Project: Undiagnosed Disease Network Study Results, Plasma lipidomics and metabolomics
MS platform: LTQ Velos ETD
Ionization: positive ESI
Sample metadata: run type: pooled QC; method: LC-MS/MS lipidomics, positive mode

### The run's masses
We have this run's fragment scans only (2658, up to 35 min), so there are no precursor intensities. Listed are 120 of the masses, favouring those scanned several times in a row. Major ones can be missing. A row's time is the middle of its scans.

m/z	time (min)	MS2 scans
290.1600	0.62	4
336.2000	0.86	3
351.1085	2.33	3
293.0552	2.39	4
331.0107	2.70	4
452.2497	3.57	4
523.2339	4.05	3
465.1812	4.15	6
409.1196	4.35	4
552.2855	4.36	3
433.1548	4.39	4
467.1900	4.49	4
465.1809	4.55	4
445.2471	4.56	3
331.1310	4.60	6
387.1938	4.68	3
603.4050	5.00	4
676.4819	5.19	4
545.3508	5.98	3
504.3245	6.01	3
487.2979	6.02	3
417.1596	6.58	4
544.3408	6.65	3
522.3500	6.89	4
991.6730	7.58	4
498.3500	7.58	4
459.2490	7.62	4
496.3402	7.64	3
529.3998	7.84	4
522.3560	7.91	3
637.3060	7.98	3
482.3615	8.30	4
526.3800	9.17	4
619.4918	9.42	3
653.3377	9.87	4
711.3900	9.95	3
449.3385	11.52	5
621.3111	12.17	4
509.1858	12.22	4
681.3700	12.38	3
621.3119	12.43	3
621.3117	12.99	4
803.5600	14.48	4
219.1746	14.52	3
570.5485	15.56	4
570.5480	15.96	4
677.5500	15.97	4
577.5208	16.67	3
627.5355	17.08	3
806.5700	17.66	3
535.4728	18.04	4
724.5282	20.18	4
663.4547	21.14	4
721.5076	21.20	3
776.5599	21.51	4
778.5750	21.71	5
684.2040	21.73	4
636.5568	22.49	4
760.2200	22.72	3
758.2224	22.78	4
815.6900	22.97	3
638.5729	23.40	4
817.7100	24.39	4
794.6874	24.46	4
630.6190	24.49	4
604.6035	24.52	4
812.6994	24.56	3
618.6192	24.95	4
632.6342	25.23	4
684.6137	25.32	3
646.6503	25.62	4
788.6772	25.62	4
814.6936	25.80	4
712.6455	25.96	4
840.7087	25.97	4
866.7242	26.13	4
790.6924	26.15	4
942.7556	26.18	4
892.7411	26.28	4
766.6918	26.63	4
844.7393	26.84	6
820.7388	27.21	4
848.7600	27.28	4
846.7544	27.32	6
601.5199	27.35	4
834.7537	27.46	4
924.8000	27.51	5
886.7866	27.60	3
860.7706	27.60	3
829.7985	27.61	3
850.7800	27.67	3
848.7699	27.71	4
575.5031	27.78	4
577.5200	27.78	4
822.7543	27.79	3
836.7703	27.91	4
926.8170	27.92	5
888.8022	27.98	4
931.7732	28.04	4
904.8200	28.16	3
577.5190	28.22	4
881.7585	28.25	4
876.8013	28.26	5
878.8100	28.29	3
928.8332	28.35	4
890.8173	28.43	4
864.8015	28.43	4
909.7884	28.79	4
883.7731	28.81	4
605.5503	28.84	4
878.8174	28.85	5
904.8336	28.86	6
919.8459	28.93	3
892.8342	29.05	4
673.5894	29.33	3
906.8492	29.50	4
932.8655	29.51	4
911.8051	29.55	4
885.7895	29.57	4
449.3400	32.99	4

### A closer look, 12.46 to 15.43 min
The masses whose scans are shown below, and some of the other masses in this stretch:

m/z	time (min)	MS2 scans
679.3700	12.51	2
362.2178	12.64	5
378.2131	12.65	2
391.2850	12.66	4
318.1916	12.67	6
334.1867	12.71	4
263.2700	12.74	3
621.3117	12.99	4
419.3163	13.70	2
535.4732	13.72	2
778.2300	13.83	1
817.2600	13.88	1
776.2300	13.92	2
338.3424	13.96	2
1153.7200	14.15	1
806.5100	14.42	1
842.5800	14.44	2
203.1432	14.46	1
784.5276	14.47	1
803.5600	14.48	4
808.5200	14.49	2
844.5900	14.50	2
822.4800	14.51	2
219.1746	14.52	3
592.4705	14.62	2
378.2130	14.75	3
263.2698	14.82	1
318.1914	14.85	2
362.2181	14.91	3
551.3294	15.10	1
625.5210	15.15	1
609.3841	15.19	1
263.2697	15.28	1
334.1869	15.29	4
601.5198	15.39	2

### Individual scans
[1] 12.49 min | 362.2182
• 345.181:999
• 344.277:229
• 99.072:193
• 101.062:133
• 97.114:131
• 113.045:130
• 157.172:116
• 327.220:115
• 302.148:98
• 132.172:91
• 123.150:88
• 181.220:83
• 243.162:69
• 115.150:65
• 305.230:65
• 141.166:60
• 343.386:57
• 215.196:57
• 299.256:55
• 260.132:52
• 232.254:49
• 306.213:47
The ion is C17H32NO7+. This scan alone may not settle the call.

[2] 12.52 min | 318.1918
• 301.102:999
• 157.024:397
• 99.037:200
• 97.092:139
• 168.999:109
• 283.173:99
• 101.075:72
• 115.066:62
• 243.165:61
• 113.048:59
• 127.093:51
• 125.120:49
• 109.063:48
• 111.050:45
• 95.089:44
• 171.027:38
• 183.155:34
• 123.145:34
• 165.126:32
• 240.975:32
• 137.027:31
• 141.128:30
The ion is C15H28NO6+. This scan alone may not settle the call. Much of the strong signal is not assigned to this ion.

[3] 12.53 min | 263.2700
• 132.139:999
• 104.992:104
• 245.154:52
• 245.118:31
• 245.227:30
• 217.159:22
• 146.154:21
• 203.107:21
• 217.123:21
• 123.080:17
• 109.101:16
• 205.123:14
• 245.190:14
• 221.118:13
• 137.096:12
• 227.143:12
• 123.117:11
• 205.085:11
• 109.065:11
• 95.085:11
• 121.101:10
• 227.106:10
Best ion formula, uncertain: C14H35N2O2+.
Peaks: 132.139 C7H18NO+

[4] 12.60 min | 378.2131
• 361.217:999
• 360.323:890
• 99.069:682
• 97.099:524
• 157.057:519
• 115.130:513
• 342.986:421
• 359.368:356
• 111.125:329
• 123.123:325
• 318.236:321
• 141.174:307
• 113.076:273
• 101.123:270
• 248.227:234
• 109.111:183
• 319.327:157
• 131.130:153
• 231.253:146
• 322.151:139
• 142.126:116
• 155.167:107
Best ion formula, uncertain: C17H32NO8+. This scan alone may not settle the call. Much of the strong signal is not assigned to this ion.

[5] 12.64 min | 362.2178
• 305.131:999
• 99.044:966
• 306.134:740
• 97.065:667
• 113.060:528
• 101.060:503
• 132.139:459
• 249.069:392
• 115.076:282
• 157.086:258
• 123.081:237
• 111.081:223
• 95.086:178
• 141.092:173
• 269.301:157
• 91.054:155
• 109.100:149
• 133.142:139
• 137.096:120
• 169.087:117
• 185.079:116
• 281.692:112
The ion is C17H32NO7+. This scan alone may not settle the call.
Peaks: 157.086 C8H13O3+ | 141.092 C8H13O2+ | 137.096 C9H13O+ | 123.081 C8H11O+ | 115.076 C6H11O2+ | 113.060 C6H9O2+ | 111.081 C7H11O+ | 109.100 C8H13+ | 101.060 C5H9O2+ | 99.044 C5H7O2+ | 97.065 C6H9O+ | 95.086 C7H11+ | 91.054 C7H7+

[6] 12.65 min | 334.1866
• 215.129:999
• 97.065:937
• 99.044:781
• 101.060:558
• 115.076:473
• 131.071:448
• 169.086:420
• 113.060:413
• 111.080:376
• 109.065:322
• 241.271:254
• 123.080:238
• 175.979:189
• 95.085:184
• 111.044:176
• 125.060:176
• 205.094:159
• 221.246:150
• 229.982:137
Best ion formula, uncertain: C15H28NO7+. This spectrum alone may not be enough to confirm it.
Peaks: 215.129 C11H19O4+ | 169.086 C9H13O3+ | 131.071 C6H11O3+ | 125.060 C7H9O2+ | 123.080 C8H11O+ | 115.076 C6H11O2+ | 113.060 C6H9O2+ | 111.080 C7H11O+ | 111.044 C6H7O2+ | 109.065 C7H9O+ | 101.060 C5H9O2+ | 99.044 C5H7O2+ | 97.065 C6H9O+ | 95.085 C7H11+

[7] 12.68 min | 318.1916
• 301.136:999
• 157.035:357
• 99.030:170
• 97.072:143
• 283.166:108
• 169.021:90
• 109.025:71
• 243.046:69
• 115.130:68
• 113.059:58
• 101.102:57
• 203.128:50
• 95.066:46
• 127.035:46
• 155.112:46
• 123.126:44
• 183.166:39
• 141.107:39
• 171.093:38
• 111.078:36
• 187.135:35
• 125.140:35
The ion is C15H28NO6+. This scan alone may not settle the call. Much of the strong signal is not assigned to this ion.

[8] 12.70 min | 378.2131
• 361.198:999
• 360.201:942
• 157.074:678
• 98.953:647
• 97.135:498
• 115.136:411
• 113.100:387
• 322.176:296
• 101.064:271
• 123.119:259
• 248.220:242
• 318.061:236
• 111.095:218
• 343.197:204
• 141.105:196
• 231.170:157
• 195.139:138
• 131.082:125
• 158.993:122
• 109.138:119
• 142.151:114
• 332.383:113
Best ion formula, uncertain: C17H32NO8+. This scan alone may not settle the call. Much of the strong signal is not assigned to this ion.

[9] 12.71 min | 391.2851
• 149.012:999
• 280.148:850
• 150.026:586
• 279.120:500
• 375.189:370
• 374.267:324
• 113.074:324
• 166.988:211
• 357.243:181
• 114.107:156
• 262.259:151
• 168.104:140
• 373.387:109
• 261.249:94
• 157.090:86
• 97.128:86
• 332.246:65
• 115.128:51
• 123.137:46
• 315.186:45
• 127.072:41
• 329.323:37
Best ion formula, uncertain: C24H39O4+. This scan alone may not settle the call. Much of the strong signal is not assigned to this ion.

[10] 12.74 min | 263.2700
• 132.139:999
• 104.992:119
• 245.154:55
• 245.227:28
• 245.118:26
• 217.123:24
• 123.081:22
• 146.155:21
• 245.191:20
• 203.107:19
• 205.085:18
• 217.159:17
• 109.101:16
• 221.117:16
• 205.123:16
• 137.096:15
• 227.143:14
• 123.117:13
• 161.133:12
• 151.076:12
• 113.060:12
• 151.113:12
Best ion formula, uncertain: C14H35N2O2+.
Peaks: 132.139 C7H18NO+

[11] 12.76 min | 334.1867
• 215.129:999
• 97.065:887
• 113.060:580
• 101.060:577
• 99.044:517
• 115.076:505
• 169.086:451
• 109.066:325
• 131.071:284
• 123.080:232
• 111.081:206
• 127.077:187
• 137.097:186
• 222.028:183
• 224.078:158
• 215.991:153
Best ion formula, uncertain: C15H28NO7+. This spectrum alone may not be enough to confirm it.
Peaks: 215.129 C11H19O4+ | 169.086 C9H13O3+ | 137.097 C9H13O+ | 131.071 C6H11O3+ | 123.080 C8H11O+ | 115.076 C6H11O2+ | 113.060 C6H9O2+ | 111.081 C7H11O+ | 109.066 C7H9O+ | 101.060 C5H9O2+ | 99.044 C5H7O2+ | 97.065 C6H9O+

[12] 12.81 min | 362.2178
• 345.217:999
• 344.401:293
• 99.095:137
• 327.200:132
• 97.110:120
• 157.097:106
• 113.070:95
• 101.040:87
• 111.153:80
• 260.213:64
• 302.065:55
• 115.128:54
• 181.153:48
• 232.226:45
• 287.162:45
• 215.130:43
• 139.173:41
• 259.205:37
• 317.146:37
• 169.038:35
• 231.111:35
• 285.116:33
The ion is C17H32NO7+. This scan alone may not settle the call.

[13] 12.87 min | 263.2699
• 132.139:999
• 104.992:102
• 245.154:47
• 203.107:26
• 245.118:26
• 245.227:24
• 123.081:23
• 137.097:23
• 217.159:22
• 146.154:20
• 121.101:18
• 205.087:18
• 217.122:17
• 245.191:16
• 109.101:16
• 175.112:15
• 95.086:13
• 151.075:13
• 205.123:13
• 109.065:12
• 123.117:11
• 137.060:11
Best ion formula, uncertain: C14H35N2O2+.
Peaks: 132.139 C7H18NO+

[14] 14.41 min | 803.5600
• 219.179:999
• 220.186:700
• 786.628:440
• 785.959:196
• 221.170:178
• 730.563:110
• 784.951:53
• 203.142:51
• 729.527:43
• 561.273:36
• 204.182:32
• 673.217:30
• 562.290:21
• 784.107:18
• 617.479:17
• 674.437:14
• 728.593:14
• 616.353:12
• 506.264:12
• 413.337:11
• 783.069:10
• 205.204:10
Best ion formula, uncertain: C48H73N4O6+. The selected precursor is its M+2 isotope peak.

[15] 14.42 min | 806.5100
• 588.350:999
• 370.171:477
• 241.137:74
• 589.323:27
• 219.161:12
Best ion formula, uncertain: C48H69N3NaO6+. This scan alone may not settle the call.

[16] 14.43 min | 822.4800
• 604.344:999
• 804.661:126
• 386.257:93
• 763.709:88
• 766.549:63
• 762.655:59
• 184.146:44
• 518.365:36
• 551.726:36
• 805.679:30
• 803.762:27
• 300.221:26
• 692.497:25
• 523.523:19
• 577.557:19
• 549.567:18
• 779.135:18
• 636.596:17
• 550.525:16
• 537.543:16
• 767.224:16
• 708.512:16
[M+K]+ of C48H69N3O6; a weak lead is Irganox 3114, CC(C)(C)c1cc(Cn2c(=O)n(Cc3cc(C(C)(C)C)c(O)c(C(C)(C)C)c3)c(=O)n(Cc3cc(C(C)(C)C)c(O)c(C(C)(C)C)c3)c2=O)cc(C(C)(C)C)c1O or something close to it. Another ion of the same compound would help confirm this.
Peaks: 386.257 C21H37KN3O+ | 184.146 C9H18N3O+

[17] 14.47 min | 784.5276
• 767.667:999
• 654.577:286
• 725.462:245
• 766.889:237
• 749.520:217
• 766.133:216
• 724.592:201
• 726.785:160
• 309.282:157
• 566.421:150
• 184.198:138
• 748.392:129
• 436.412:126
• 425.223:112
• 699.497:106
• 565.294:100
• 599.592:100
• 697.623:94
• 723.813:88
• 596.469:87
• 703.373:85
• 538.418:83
Best ion formula, uncertain: C46H75NO7P+. This scan alone may not settle the call. Much of the strong signal is not assigned to this ion.

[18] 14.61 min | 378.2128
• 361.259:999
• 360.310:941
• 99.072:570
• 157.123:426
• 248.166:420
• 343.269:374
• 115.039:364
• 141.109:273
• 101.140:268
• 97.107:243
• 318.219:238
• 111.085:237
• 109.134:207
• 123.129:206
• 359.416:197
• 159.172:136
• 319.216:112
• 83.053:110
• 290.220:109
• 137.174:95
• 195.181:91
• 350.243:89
By mass alone: 157.123 C9H17O2+, 115.039 C5H7O3+. No formula scored well. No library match.

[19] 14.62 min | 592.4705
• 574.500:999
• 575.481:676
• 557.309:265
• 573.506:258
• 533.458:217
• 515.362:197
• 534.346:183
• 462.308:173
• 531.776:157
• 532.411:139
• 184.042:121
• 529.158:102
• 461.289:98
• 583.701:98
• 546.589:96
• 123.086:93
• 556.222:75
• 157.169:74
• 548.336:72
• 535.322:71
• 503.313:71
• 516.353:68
The ion is C32H67NO6P+. This scan alone may not settle the call.

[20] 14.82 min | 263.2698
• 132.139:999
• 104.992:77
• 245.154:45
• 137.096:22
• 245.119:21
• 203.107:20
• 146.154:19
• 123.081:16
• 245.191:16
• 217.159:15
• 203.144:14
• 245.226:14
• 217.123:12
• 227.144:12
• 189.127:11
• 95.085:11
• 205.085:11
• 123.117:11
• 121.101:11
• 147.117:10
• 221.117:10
Best ion formula, uncertain: C14H35N2O2+.
Peaks: 132.139 C7H18NO+

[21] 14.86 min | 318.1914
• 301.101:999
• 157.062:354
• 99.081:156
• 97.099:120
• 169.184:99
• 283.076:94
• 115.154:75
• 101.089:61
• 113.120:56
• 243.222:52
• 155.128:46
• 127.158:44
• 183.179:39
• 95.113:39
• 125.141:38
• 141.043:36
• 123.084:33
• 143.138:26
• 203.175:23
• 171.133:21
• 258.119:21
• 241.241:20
The ion is C15H28NO6+. This scan alone may not settle the call. Much of the strong signal is not assigned to this ion.

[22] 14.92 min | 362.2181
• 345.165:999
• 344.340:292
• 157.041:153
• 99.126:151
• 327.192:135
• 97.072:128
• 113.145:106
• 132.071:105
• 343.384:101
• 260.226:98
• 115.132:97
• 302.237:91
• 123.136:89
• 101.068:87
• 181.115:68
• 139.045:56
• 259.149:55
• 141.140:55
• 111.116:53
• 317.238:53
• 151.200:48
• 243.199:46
The ion is C17H32NO7+. This scan alone may not settle the call. Much of the strong signal is not assigned to this ion.

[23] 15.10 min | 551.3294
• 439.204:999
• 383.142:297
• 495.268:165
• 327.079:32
[M+H]+ of C34H47O4P; best candidate, uncertain: bis(2,4-ditert-butylphenyl) phenyl phosphate, CC(C)(C)c1ccc(OP(=O)(Oc2ccccc2)Oc2ccc(C(C)(C)C)cc2C(C)(C)C)c(C(C)(C)C)c1. Class: Organic phosphoric acids and derivatives.
Peaks: 495.268 C30H40O4P+ (C4H8 lost) | 439.204 C26H32O4P+ | 383.142 C22H24O4P+
Structure candidates for C34H47O4P [M+H]+, most likely first: bis(2,4-ditert-butylphenyl) phenyl phosphate, CC(C)(C)c1ccc(OP(=O)(Oc2ccccc2)Oc2ccc(C(C)(C)C)cc2C(C)(C)C)c(C(C)(C)C)c1: 0.55 | not listed: 0.45

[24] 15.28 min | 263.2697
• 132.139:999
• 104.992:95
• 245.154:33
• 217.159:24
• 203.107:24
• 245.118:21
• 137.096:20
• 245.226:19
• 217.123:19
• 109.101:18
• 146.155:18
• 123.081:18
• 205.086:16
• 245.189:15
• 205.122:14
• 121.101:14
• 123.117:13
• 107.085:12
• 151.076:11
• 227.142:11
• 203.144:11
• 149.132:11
Best ion formula, uncertain: C14H35N2O2+.
Peaks: 132.139 C7H18NO+

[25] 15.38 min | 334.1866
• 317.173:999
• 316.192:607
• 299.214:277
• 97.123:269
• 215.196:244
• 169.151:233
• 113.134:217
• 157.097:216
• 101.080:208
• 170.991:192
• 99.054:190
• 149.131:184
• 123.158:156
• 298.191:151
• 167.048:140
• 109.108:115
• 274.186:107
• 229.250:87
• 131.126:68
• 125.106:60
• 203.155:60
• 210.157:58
Best ion formula, uncertain: C15H28NO7+. This scan alone may not settle the call. Much of the strong signal is not assigned to this ion.

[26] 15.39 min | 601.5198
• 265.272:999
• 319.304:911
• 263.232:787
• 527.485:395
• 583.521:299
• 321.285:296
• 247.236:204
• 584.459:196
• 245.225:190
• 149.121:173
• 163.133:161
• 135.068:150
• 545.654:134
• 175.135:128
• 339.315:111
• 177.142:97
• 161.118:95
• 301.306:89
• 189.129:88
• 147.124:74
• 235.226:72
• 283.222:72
Best ion formula, uncertain: C39H69O4+.

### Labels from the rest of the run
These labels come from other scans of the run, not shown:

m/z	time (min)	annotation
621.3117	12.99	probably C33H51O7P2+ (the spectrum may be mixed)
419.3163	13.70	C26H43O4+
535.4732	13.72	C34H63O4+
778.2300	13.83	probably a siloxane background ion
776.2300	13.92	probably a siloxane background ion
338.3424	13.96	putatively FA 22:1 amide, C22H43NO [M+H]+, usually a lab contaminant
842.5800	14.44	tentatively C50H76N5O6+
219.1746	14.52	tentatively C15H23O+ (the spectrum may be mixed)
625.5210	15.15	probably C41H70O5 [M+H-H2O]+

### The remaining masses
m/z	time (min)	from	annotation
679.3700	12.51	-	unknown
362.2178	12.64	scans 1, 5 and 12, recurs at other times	probably C17H32NO7+ (perhaps background, or a peak's tail)
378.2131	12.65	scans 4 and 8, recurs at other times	tentatively C17H32NO8+ (the spectrum may be mixed) (perhaps background, or a peak's tail)
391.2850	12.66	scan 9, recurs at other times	tentatively C24H39O4+ (the spectrum may be mixed) (perhaps background, or a peak's tail)
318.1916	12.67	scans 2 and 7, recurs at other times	probably C15H28NO6+ (the spectrum may be mixed) (perhaps background, or a peak's tail)
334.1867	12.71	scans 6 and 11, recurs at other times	tentatively C15H28NO7+ (perhaps background, or a peak's tail)
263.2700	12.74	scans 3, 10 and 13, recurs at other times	tentatively C14H35N2O2+ (perhaps background, or a peak's tail)
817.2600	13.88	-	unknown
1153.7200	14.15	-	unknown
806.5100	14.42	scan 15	tentatively C48H69N3NaO6+
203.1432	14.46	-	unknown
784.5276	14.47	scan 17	tentatively C46H75NO7P+ (the spectrum may be mixed)
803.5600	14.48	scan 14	perhaps an isotope peak of C48H73N4O6+
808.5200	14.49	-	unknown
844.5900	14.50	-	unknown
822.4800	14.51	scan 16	tentatively Irganox 3114 or an isomer, C48H69N3O6 [M+K]+, usually a lab contaminant
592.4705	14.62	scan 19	probably C32H67NO6P+
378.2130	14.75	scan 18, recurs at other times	unknown (perhaps background, or a peak's tail)
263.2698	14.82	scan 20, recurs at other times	tentatively C14H35N2O2+ (perhaps background, or a peak's tail)
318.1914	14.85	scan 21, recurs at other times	probably C15H28NO6+ (the spectrum may be mixed) (perhaps background, or a peak's tail)
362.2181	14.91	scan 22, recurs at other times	probably C17H32NO7+ (the spectrum may be mixed) (perhaps background, or a peak's tail)
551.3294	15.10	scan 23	tentatively bis(2,4-ditert-butylphenyl) phenyl phosphate, C34H47O4P [M+H]+, usually a lab contaminant
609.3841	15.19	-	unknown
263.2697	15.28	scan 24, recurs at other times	tentatively C14H35N2O2+ (perhaps background, or a peak's tail)
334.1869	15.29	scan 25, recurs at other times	tentatively C15H28NO7+ (the spectrum may be mixed) (perhaps background, or a peak's tail)
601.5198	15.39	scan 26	tentatively C39H69O4+